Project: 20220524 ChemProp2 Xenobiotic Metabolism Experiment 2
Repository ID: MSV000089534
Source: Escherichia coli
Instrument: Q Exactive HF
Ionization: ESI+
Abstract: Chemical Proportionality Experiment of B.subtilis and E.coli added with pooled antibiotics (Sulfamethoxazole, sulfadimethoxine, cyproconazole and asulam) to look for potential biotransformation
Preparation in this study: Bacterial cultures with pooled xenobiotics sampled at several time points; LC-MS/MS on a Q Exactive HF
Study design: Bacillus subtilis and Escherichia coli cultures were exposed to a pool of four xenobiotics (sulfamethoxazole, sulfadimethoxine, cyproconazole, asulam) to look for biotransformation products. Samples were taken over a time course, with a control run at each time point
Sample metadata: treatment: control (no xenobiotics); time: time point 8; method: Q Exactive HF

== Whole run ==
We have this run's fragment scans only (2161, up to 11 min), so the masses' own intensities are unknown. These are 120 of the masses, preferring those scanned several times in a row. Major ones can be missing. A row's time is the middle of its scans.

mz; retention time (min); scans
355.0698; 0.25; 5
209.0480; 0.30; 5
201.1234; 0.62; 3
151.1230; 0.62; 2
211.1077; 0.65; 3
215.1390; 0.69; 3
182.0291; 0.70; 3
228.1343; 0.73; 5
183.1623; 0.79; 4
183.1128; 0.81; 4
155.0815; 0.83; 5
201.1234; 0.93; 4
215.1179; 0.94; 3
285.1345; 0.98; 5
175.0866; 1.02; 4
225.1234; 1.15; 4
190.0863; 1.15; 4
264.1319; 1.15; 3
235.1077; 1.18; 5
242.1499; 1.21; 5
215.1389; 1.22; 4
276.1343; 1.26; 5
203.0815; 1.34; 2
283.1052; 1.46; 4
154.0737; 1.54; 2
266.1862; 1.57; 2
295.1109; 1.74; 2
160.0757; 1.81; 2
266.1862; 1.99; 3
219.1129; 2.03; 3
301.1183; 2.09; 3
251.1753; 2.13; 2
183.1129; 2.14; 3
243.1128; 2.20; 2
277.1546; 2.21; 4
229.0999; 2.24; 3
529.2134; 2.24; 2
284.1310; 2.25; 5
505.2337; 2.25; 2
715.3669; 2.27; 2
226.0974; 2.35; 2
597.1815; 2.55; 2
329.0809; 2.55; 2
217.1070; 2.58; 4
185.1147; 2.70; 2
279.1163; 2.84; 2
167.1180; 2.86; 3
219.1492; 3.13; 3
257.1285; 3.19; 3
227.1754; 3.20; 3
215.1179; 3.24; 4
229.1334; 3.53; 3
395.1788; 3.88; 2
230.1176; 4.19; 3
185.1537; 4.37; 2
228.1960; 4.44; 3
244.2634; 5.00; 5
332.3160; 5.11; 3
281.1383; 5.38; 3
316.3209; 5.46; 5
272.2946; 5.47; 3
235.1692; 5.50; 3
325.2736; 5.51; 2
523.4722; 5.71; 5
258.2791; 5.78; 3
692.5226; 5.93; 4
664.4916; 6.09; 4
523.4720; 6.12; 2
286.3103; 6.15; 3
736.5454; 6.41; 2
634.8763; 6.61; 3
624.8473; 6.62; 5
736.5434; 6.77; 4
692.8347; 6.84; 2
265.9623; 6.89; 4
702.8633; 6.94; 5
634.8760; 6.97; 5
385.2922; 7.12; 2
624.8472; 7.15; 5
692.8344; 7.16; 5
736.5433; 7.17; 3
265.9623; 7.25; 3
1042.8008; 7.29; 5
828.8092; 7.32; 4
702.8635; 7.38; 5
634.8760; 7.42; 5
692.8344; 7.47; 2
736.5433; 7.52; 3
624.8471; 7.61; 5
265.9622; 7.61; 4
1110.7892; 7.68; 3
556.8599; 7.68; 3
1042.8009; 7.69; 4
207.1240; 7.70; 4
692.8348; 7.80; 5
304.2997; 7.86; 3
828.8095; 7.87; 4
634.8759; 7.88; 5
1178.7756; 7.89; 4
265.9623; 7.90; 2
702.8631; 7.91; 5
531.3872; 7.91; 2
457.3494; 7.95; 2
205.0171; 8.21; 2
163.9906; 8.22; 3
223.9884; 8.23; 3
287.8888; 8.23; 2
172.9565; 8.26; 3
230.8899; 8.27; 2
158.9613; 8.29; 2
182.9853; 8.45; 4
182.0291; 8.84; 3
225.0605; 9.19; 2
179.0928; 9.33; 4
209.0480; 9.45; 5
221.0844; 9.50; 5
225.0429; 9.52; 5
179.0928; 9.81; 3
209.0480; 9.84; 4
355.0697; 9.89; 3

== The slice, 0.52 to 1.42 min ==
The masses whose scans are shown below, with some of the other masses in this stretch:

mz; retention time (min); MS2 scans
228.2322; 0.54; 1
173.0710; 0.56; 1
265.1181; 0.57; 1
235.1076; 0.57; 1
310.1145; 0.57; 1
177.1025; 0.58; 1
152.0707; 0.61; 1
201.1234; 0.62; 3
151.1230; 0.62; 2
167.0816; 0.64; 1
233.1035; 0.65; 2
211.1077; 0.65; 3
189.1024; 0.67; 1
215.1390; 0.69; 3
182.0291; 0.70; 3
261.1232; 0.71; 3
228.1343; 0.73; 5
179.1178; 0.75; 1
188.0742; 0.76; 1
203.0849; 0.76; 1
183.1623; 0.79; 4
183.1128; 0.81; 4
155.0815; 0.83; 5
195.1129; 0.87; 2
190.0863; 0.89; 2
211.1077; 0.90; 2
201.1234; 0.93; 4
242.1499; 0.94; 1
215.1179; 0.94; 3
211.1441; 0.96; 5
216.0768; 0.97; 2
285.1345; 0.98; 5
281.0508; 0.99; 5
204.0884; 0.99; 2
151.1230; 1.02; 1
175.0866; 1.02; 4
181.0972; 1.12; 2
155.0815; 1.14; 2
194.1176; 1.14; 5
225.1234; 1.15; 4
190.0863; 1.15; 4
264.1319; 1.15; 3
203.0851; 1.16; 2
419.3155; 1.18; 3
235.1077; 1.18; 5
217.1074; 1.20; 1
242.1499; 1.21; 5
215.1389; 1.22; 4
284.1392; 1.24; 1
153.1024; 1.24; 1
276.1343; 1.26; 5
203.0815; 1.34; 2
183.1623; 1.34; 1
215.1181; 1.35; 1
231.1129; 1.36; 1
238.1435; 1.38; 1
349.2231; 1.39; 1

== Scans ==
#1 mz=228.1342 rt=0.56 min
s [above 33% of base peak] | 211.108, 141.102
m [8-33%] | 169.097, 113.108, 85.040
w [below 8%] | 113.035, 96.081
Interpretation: Ion C10H18N3O3+, likely [M+H]+ of C10H17N3O3; structure open. Estimated probability 0.90. Class: Carboxylic acids and derivatives.
Peaks: 85.040: C3H5N2O+; 96.081: C6H10N+; 113.035: C4H5N2O2+; 113.108: C6H13N2+; 141.102: C7H13N2O+ (C3H5NO2 lost); 169.097: C8H13N2O2+ (C2H5NO lost); 211.108: C10H15N2O3+ (NH3 lost)
Ranked candidates for C10H17N3O3 [M+H]+: Cordycedipeptide A, CCC(C)C1NC(=O)C(CC(N)=O)NC1=O: 39%; CC(C)CC1NC(=O)C(CC(N)=O)NC1=O: 20%; not listed: 41%

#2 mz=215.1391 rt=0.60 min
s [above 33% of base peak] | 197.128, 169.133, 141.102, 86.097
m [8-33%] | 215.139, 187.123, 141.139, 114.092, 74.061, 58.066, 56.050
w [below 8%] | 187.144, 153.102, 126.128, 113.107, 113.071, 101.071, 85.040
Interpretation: Ion C10H19N2O3+, likely [M+H]+ of C10H18N2O3; structure open. Estimated probability 0.99.
Peaks: 56.050: C3H6N+; 58.066: C3H8N+; 74.061: C3H8NO+; 85.040: C3H5N2O+; 86.097: C5H12N+; 101.071: C4H9N2O+; 113.071: C5H9N2O+; 113.107: C6H13N2+; 114.092: C6H12NO+; 126.128: C8H16N+ (C2H3NO3 lost); 141.102: C7H13N2O+ (C3H6O2 lost); 141.139: C8H17N2+ (C2H2O3 lost); 153.102: C8H13N2O+ (C2H6O2 lost); 169.133: C9H17N2O+ (CH2O2 lost); 187.144: C9H19N2O2+ (CO lost); 197.128: C10H17N2O2+ (H2O lost); 215.139: C10H19N2O3+ (precursor)
Ranked candidates for C10H18N2O3 [M+H]+: CC(C)CC1NC(=O)C(C(C)O)NC1=O: 20%; 3-butan-2-yl-6-(1-hydroxyethyl)piperazine-2,5-dione, CCC(C)C1NC(=O)C(C(C)O)NC1=O (in silico): 8%; not listed: 72%

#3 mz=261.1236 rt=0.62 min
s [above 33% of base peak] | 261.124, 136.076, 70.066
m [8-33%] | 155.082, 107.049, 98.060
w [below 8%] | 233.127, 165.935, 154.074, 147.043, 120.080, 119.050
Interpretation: Neutral formula C14H16N2O3 ([M+H]+); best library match cyclo(tyrosyl-prolyl), SMILES O=C1C(Cc2ccc(O)cc2)N=C(O)C2CCCN12. Compound class: Organic acids and derivatives > Carboxylic acids and derivatives.
Peaks: 70.066: C4H8N+ pyrrolinium (proline/pyrrolidine immonium); 98.060: C5H8NO+; 107.049: C7H7O+ hydroxybenzyl; 119.050: C8H7O+; 136.076: C8H10NO+ tyrosine immonium; 147.043: C9H7O2+; 155.082: C7H11N2O2+ (*C1N=C(O)C2CCCN2C1=O); 261.124: C14H17N2O3+ (precursor)

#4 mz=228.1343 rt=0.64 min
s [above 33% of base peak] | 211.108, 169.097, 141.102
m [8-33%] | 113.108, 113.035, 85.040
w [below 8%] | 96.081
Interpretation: Ion C10H18N3O3+, likely [M+H]+ of C10H17N3O3; structure open. Estimated probability 0.90. Class: Carboxylic acids and derivatives.
Peaks: 85.040: C3H5N2O+; 96.081: C6H10N+; 113.035: C4H5N2O2+; 113.108: C6H13N2+; 141.102: C7H13N2O+ (C3H5NO2 lost); 169.097: C8H13N2O2+ (C2H5NO lost); 211.108: C10H15N2O3+ (NH3 lost)
Ranked candidates for C10H17N3O3 [M+H]+: Cordycedipeptide A, CCC(C)C1NC(=O)C(CC(N)=O)NC1=O: 39%; CC(C)CC1NC(=O)C(CC(N)=O)NC1=O: 20%; not listed: 41%

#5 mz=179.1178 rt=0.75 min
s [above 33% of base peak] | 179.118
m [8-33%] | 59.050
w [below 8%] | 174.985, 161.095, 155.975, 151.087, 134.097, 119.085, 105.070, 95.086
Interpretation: Best ion formula, uncertain: C10H15N2O+. Estimated probability 0.78.
Peaks: 59.050: C3H7O+; 95.086: C7H11+ (C3H4N2O lost); 105.070: C8H9+ (C2H6N2O lost); 119.085: C9H11+ (CH4N2O lost); 134.097: C9H12N+ (CH3NO lost); 151.087: C8H11N2O+ (C2H4 lost); 179.118: C10H15N2O+ (precursor)

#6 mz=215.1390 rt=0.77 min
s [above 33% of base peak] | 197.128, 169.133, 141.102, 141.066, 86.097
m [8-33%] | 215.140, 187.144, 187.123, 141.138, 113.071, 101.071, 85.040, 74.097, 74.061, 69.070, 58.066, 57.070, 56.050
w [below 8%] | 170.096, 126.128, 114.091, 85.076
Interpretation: Ion C10H19N2O3+, likely [M+H]+ of C10H18N2O3; structure open. Estimated probability 0.96.
Peaks: 56.050: C3H6N+; 57.070: C4H9+; 58.066: C3H8N+; 69.070: C5H9+; 74.061: C3H8NO+; 74.097: C4H12N+; 85.040: C3H5N2O+; 85.076: C4H9N2+; 86.097: C5H12N+; 101.071: C4H9N2O+; 113.071: C5H9N2O+; 114.091: C6H12NO+; 126.128: C8H16N+ (C2H3NO3 lost); 141.066: C6H9N2O2+ (C4H10O lost); 141.102: C7H13N2O+ (C3H6O2 lost); 141.138: C8H17N2+ (C2H2O3 lost); 169.133: C9H17N2O+ (CH2O2 lost); 187.144: C9H19N2O2+ (CO lost); 197.128: C10H17N2O2+ (H2O lost); 215.140: C10H19N2O3+ (precursor)
Ranked candidates for C10H18N2O3 [M+H]+: CC(C)CC1NC(=O)C(C(C)O)NC1=O: 16%; 3-butan-2-yl-6-(1-hydroxyethyl)piperazine-2,5-dione, CCC(C)C1NC(=O)C(C(C)O)NC1=O (in silico): 10%; not listed: 74%

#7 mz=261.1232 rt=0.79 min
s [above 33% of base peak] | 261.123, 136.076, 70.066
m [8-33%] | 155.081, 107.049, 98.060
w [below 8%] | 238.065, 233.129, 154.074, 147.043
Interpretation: Level 2: cyclo(tyrosyl-prolyl) | C14H16N2O3 | [M+H]+ | O=C1C(Cc2ccc(O)cc2)N=C(O)C2CCCN12 Stereochemistry is not determined. Compound class: Organic acids and derivatives / Carboxylic acids and derivatives.
Peaks: 70.066: C4H8N+ pyrrolinium (proline/pyrrolidine immonium); 98.060: C5H8NO+; 107.049: C7H7O+ hydroxybenzyl; 136.076: C8H10NO+ tyrosine immonium; 147.043: C9H7O2+; 155.081: C7H11N2O2+ (*C1N=C(O)C2CCCN2C1=O); 233.129: C13H17N2O2+ (CO lost); 261.123: C14H17N2O3+ (precursor)

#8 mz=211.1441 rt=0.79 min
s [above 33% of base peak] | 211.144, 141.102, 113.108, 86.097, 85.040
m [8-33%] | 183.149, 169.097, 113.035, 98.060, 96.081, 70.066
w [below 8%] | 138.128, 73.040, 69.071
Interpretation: Ion C11H19N2O2+, likely [M+H]+ of C11H18N2O2; structure open. Estimated probability 0.97. Class: Carboxylic acids and derivatives.
Peaks: 69.071: C5H9+; 70.066: C4H8N+; 73.040: C2H5N2O+; 85.040: C3H5N2O+; 86.097: C5H12N+; 96.081: C6H10N+; 98.060: C5H8NO+; 113.035: C4H5N2O2+ (C7H14 lost); 113.108: C6H13N2+ (C5H6O2 lost); 138.128: C9H16N+ (C2H3NO2 lost); 141.102: C7H13N2O+ (C4H6O lost); 169.097: C8H13N2O2+ (C3H6 lost); 183.149: C10H19N2O+ (CO lost); 211.144: C11H19N2O2+ (precursor)
Ranked candidates for C11H18N2O2 [M+H]+: Cyclo(proline-leucine), CC(C)CC1NC(=O)C2CCCN2C1=O: 22%; not listed: 78%

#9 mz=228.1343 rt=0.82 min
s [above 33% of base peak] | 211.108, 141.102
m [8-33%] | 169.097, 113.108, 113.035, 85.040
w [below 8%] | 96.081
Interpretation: Ion C10H18N3O3+, likely [M+H]+ of C10H17N3O3; structure open. Estimated probability 0.90.
Peaks: 85.040: C3H5N2O+; 96.081: C6H10N+; 113.035: C4H5N2O2+; 113.108: C6H13N2+; 141.102: C7H13N2O+ (C3H5NO2 lost); 169.097: C8H13N2O2+ (C2H5NO lost); 211.108: C10H15N2O3+ (NH3 lost)
Ranked candidates for C10H17N3O3 [M+H]+: Cordycedipeptide A, CCC(C)C1NC(=O)C(CC(N)=O)NC1=O: 39%; CC(C)CC1NC(=O)C(CC(N)=O)NC1=O: 20%; not listed: 41%

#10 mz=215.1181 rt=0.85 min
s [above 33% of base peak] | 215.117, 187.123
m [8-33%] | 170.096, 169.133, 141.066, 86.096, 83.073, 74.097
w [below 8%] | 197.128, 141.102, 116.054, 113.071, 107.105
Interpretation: Ion formula C13H15N2O+; adduct and structure open. Estimated probability 0.96.
Peaks: 113.071: C5H9N2O+; 170.096: C12H12N+ (CH3NO lost); 187.123: C12H15N2+ (CO lost); 215.117: C13H15N2O+ (precursor)
Ranked candidates for C13H14N2O [M+H]+: O=C1Nc2ccccc2C1=C1CCCCN1 (in silico): 15%; 3-(1-methylpyrrolidin-2-ylidene)-1H-indol-2-one, CN1CCCC1=C1C(=O)Nc2ccccc21: 3%; not listed: 82%

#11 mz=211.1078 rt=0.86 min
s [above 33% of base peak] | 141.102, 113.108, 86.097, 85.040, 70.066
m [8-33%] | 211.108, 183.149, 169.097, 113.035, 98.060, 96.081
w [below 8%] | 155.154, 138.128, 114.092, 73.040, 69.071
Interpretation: Ion formula C10H15N2O3+; adduct and structure open. Estimated probability 0.99. Class: Carboxylic acids and derivatives.
Peaks: 69.071: C5H9+; 70.066: C4H8N+; 73.040: C2H5N2O+; 85.040: C3H5N2O+; 86.097: C5H12N+; 96.081: C6H10N+; 98.060: C5H8NO+; 113.035: C4H5N2O2+ (C6H10O lost); 113.108: C6H13N2+ (C4H2O3 lost); 114.092: C6H12NO+ (C4H3NO2 lost); 141.102: C7H13N2O+ (C3H2O2 lost); 169.097: C8H13N2O2+ (C2H2O lost); 211.108: C10H15N2O3+ (precursor)

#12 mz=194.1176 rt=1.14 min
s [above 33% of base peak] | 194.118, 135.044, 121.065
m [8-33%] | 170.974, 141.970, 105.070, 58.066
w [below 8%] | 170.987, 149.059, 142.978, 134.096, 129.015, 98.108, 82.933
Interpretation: Ion C11H16NO2+, likely [M+H]+ of C11H15NO2; structure open. Estimated probability 0.71.
Peaks: 58.066: C3H8N+; 105.070: C8H9+ (C3H7NO2 lost); 121.065: C8H9O+ (C3H7NO lost); 134.096: C9H12N+ (C2H4O2 lost); 135.044: C8H7O2+ (C3H9N lost); 149.059: C9H9O2+ (C2H7N lost); 194.118: C11H16NO2+ (precursor)

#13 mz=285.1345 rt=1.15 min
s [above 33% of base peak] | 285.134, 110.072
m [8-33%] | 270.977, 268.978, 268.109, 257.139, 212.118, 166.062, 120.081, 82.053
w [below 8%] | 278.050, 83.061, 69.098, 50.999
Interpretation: Likely CYCLO(-HIS-PHE), O=C1NC(Cc2cnc[nH]2)C(=O)NC1Cc1ccccc1 or a close isomer (C15H16N4O2, [M+H]+). Estimated probability 0.70. Class: Carboxylic acids and derivatives.
Peaks: 83.061: C4H7N2+; 110.072: C5H8N3+; 120.081: C8H10N+; 166.062: C7H8N3O2+; 212.118: C13H14N3+ (C2H3NO2 lost); 285.134: C15H17N4O2+ (precursor)

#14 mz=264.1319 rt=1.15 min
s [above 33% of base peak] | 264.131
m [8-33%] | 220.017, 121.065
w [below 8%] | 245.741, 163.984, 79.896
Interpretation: Ion formula C11H19N3NaO3+; adduct and structure open. This ion alone may not settle the call.

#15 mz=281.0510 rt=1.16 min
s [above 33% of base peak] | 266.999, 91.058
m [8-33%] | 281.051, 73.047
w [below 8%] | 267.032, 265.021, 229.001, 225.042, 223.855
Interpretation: Likely siloxane background ion. Estimated probability 0.95.

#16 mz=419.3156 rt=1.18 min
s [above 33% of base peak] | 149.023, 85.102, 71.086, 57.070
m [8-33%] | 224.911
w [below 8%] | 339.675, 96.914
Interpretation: Ion C26H43O4+, likely [M+H]+ of C26H42O4; structure open. Estimated probability 0.97. Class: Benzene and substituted derivatives.
Peaks: 57.070: C4H9+; 71.086: C5H11+; 85.102: C6H13+; 149.023: C8H5O3+

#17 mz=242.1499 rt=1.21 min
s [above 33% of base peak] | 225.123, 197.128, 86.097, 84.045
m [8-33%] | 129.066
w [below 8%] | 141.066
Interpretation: [M+H]+ of C11H19N3O3; a weak lead is CC(C)CC1NC(=O)C(CCC(N)=O)NC1=O or something close to it. Estimated probability 0.64. Class: Carboxylic acids and derivatives.
Peaks: 84.045: C4H6NO+; 86.097: C5H12N+; 129.066: C5H9N2O2+; 141.066: C6H9N2O2+; 197.128: C10H17N2O2+ (CH3NO lost); 225.123: C11H17N2O3+ (NH3 lost)

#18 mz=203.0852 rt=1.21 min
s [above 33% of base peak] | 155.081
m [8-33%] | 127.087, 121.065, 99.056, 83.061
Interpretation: Ion C8H15N2O2S+, likely [M+H]+ of C8H14N2O2S; structure open. Estimated probability 0.83.
Peaks: 83.061: C4H7N2+; 99.056: C4H7N2O+; 121.065: C8H9O+; 127.087: C6H11N2O+ (C2H4OS lost); 155.081: C7H11N2O2+ (CH4S lost)
Ranked candidates for C8H14N2O2S [M+H]+: 3-methyl-6-(2-methylsulfanylethyl)piperazine-2,5-dione, CSCCC1NC(=O)C(C)NC1=O (in silico): 16%; not listed: 84%

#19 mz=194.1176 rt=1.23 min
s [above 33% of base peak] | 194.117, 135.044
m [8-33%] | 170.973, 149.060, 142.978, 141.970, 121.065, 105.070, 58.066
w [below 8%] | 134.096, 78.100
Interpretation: Ion C11H16NO2+, likely [M+H]+ of C11H15NO2; structure open. Estimated probability 0.71.
Peaks: 58.066: C3H8N+; 105.070: C8H9+ (C3H7NO2 lost); 121.065: C8H9O+ (C3H7NO lost); 134.096: C9H12N+ (C2H4O2 lost); 135.044: C8H7O2+ (C3H9N lost); 149.060: C9H9O2+ (C2H7N lost); 194.117: C11H16NO2+ (precursor)

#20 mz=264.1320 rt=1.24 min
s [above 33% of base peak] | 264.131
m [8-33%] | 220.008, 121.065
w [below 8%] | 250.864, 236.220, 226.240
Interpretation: Elutes with scan 17, and the two masses fit one molecule, C11H19N3O3, as [M+H]+ there and [M+Na]+ here. The ion is then C11H19N3NaO3+.

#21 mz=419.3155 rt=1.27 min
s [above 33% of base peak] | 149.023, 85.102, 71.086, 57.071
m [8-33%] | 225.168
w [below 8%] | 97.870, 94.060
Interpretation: Ion C26H43O4+, likely [M+H]+ of C26H42O4; structure open. Estimated probability 0.97. Class: Benzene and substituted derivatives.
Peaks: 57.071: C4H9+; 71.086: C5H11+; 85.102: C6H13+; 149.023: C8H5O3+

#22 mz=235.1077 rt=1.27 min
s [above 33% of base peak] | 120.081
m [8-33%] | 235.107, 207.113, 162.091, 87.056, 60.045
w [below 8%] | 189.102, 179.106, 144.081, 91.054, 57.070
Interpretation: [M+H]+ of C12H14N2O3; a weak lead is CYCLO(-PHE-SER), O=C1NC(Cc2ccccc2)C(=O)NC1CO or something close to it. Estimated probability 0.62. Class: Carboxylic acids and derivatives.
Peaks: 57.070: C4H9+; 60.045: C2H6NO+; 87.056: C3H7N2O+; 91.054: C7H7+; 120.081: C8H10N+; 144.081: C10H10N+ (C2H5NO3 lost); 162.091: C10H12NO+ (C2H3NO2 lost); 179.106: C11H15O2+ (CN2O lost); 189.102: C11H13N2O+ (CH2O2 lost); 207.113: C11H15N2O2+ (CO lost); 235.107: C12H15N2O3+ (precursor)

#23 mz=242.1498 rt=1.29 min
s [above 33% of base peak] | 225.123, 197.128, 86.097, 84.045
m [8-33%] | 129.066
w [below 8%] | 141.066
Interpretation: [M+H]+ of C11H19N3O3; a weak lead is CC(C)CC1NC(=O)C(CCC(N)=O)NC1=O or something close to it. Estimated probability 0.64. Class: Carboxylic acids and derivatives.
Peaks: 84.045: C4H6NO+; 86.097: C5H12N+; 129.066: C5H9N2O2+; 141.066: C6H9N2O2+; 197.128: C10H17N2O2+ (CH3NO lost); 225.123: C11H17N2O3+ (NH3 lost)

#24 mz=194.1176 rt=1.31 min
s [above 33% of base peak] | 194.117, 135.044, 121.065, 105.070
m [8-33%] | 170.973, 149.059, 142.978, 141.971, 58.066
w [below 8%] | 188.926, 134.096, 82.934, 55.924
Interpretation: Ion C11H16NO2+, likely [M+H]+ of C11H15NO2; structure open. Estimated probability 0.71.
Peaks: 58.066: C3H8N+; 105.070: C8H9+ (C3H7NO2 lost); 121.065: C8H9O+ (C3H7NO lost); 134.096: C9H12N+ (C2H4O2 lost); 135.044: C8H7O2+ (C3H9N lost); 149.059: C9H9O2+ (C2H7N lost); 194.117: C11H16NO2+ (precursor)

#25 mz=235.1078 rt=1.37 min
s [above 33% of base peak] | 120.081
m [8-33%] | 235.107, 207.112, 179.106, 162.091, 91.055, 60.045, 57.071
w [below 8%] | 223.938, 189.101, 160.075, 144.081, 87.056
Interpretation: [M+H]+ of C12H14N2O3; a weak lead is CYCLO(-PHE-SER), O=C1NC(Cc2ccccc2)C(=O)NC1CO or something close to it. Estimated probability 0.61. Class: Carboxylic acids and derivatives.
Peaks: 57.071: C4H9+; 60.045: C2H6NO+; 87.056: C3H7N2O+; 91.055: C7H7+; 120.081: C8H10N+; 144.081: C10H10N+ (C2H5NO3 lost); 160.075: C10H10NO+ (C2H5NO2 lost); 162.091: C10H12NO+ (C2H3NO2 lost); 179.106: C11H15O2+ (CN2O lost); 207.112: C11H15N2O2+ (CO lost); 235.107: C12H15N2O3+ (precursor)

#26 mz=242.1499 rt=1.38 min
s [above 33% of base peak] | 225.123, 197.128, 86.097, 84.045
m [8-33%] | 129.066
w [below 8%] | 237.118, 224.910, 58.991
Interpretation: [M+H]+ of C11H19N3O3; a weak lead is CC(C)CC1NC(=O)C(CCC(N)=O)NC1=O or something close to it. Estimated probability 0.63.
Peaks: 84.045: C4H6NO+; 86.097: C5H12N+; 129.066: C5H9N2O2+; 197.128: C10H17N2O2+ (CH3NO lost); 225.123: C11H17N2O3+ (NH3 lost)

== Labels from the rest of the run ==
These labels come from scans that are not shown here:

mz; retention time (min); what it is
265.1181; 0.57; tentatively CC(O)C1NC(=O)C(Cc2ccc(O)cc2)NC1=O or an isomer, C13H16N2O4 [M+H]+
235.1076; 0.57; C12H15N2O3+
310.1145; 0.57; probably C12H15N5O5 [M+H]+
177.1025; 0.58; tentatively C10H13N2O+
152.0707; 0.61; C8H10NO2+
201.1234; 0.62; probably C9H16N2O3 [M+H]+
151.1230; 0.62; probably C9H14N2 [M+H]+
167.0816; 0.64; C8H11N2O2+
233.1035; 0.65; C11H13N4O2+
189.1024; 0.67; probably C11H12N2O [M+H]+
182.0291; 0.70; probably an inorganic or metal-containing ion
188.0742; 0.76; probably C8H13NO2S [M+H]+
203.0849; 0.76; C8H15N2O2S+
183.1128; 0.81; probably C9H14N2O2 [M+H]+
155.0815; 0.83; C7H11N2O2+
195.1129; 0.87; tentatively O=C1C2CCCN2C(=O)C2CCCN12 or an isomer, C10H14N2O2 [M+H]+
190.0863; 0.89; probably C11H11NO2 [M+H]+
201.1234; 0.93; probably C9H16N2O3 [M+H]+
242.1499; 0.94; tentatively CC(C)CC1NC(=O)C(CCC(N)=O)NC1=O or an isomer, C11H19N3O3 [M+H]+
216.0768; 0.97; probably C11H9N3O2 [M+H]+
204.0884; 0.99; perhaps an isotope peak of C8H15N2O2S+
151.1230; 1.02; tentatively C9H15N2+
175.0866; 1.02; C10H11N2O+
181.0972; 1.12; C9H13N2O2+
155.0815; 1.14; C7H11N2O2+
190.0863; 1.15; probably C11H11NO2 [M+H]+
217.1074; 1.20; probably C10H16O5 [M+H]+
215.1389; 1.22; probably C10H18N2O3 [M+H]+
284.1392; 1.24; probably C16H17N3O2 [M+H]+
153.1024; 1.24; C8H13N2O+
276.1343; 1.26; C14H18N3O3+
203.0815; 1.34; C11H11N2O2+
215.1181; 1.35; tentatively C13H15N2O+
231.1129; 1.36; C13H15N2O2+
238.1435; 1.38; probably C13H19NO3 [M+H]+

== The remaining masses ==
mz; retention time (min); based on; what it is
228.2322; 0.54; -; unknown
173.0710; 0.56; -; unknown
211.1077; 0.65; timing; probably [M+H-NH3]+ of the molecule that gives 228.1343 (C10H17N3O3)
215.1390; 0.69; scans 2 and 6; probably C10H18N2O3 [M+H]+
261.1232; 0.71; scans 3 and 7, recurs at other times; putatively cyclo(tyrosyl-prolyl), C14H16N2O3 [M+H]+ (perhaps background, or a peak's tail)
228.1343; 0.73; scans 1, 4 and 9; probably C10H17N3O3 [M+H]+
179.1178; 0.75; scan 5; tentatively C10H15N2O+
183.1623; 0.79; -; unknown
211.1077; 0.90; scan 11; C10H15N2O3+
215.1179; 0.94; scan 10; C13H15N2O+
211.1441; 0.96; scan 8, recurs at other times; probably C11H18N2O2 [M+H]+ (perhaps background, or a peak's tail)
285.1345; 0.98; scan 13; likely CYCLO(-HIS-PHE) or an isomer, C15H16N4O2 [M+H]+
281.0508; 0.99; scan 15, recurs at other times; probably a siloxane background ion (perhaps background, or a peak's tail)
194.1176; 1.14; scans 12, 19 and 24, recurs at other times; probably C11H15NO2 [M+H]+ (perhaps background, or a peak's tail)
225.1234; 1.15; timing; probably [M+H-NH3]+ of the molecule that gives 242.1499 (tentatively CC(C)CC1NC(=O)C(CCC(N)=O)NC1=O or an isomer)
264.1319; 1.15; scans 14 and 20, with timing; probably [M+Na]+ of the molecule that gives 242.1499 (tentatively CC(C)CC1NC(=O)C(CCC(N)=O)NC1=O or an isomer)
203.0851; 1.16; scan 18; probably C8H14N2O2S [M+H]+
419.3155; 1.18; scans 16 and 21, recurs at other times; probably C26H42O4 [M+H]+ (perhaps background, or a peak's tail)
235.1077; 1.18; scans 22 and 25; tentatively CYCLO(-PHE-SER) or an isomer, C12H14N2O3 [M+H]+
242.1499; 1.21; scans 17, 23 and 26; tentatively CC(C)CC1NC(=O)C(CCC(N)=O)NC1=O or an isomer, C11H19N3O3 [M+H]+
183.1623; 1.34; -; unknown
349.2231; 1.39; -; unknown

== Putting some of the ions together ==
- At 0.73 min, 2 masses probably come from one molecule, C10H17N3O3: 228.1343 [M+H]+ and 211.1077 [M+H-NH3]+.
- At 1.21 min, 3 masses probably come from one molecule, tentatively CC(C)CC1NC(=O)C(CCC(N)=O)NC1=O or an isomer (C11H19N3O3): 242.1499 [M+H]+, 264.1319 [M+Na]+ and 225.1234 [M+H-NH3]+.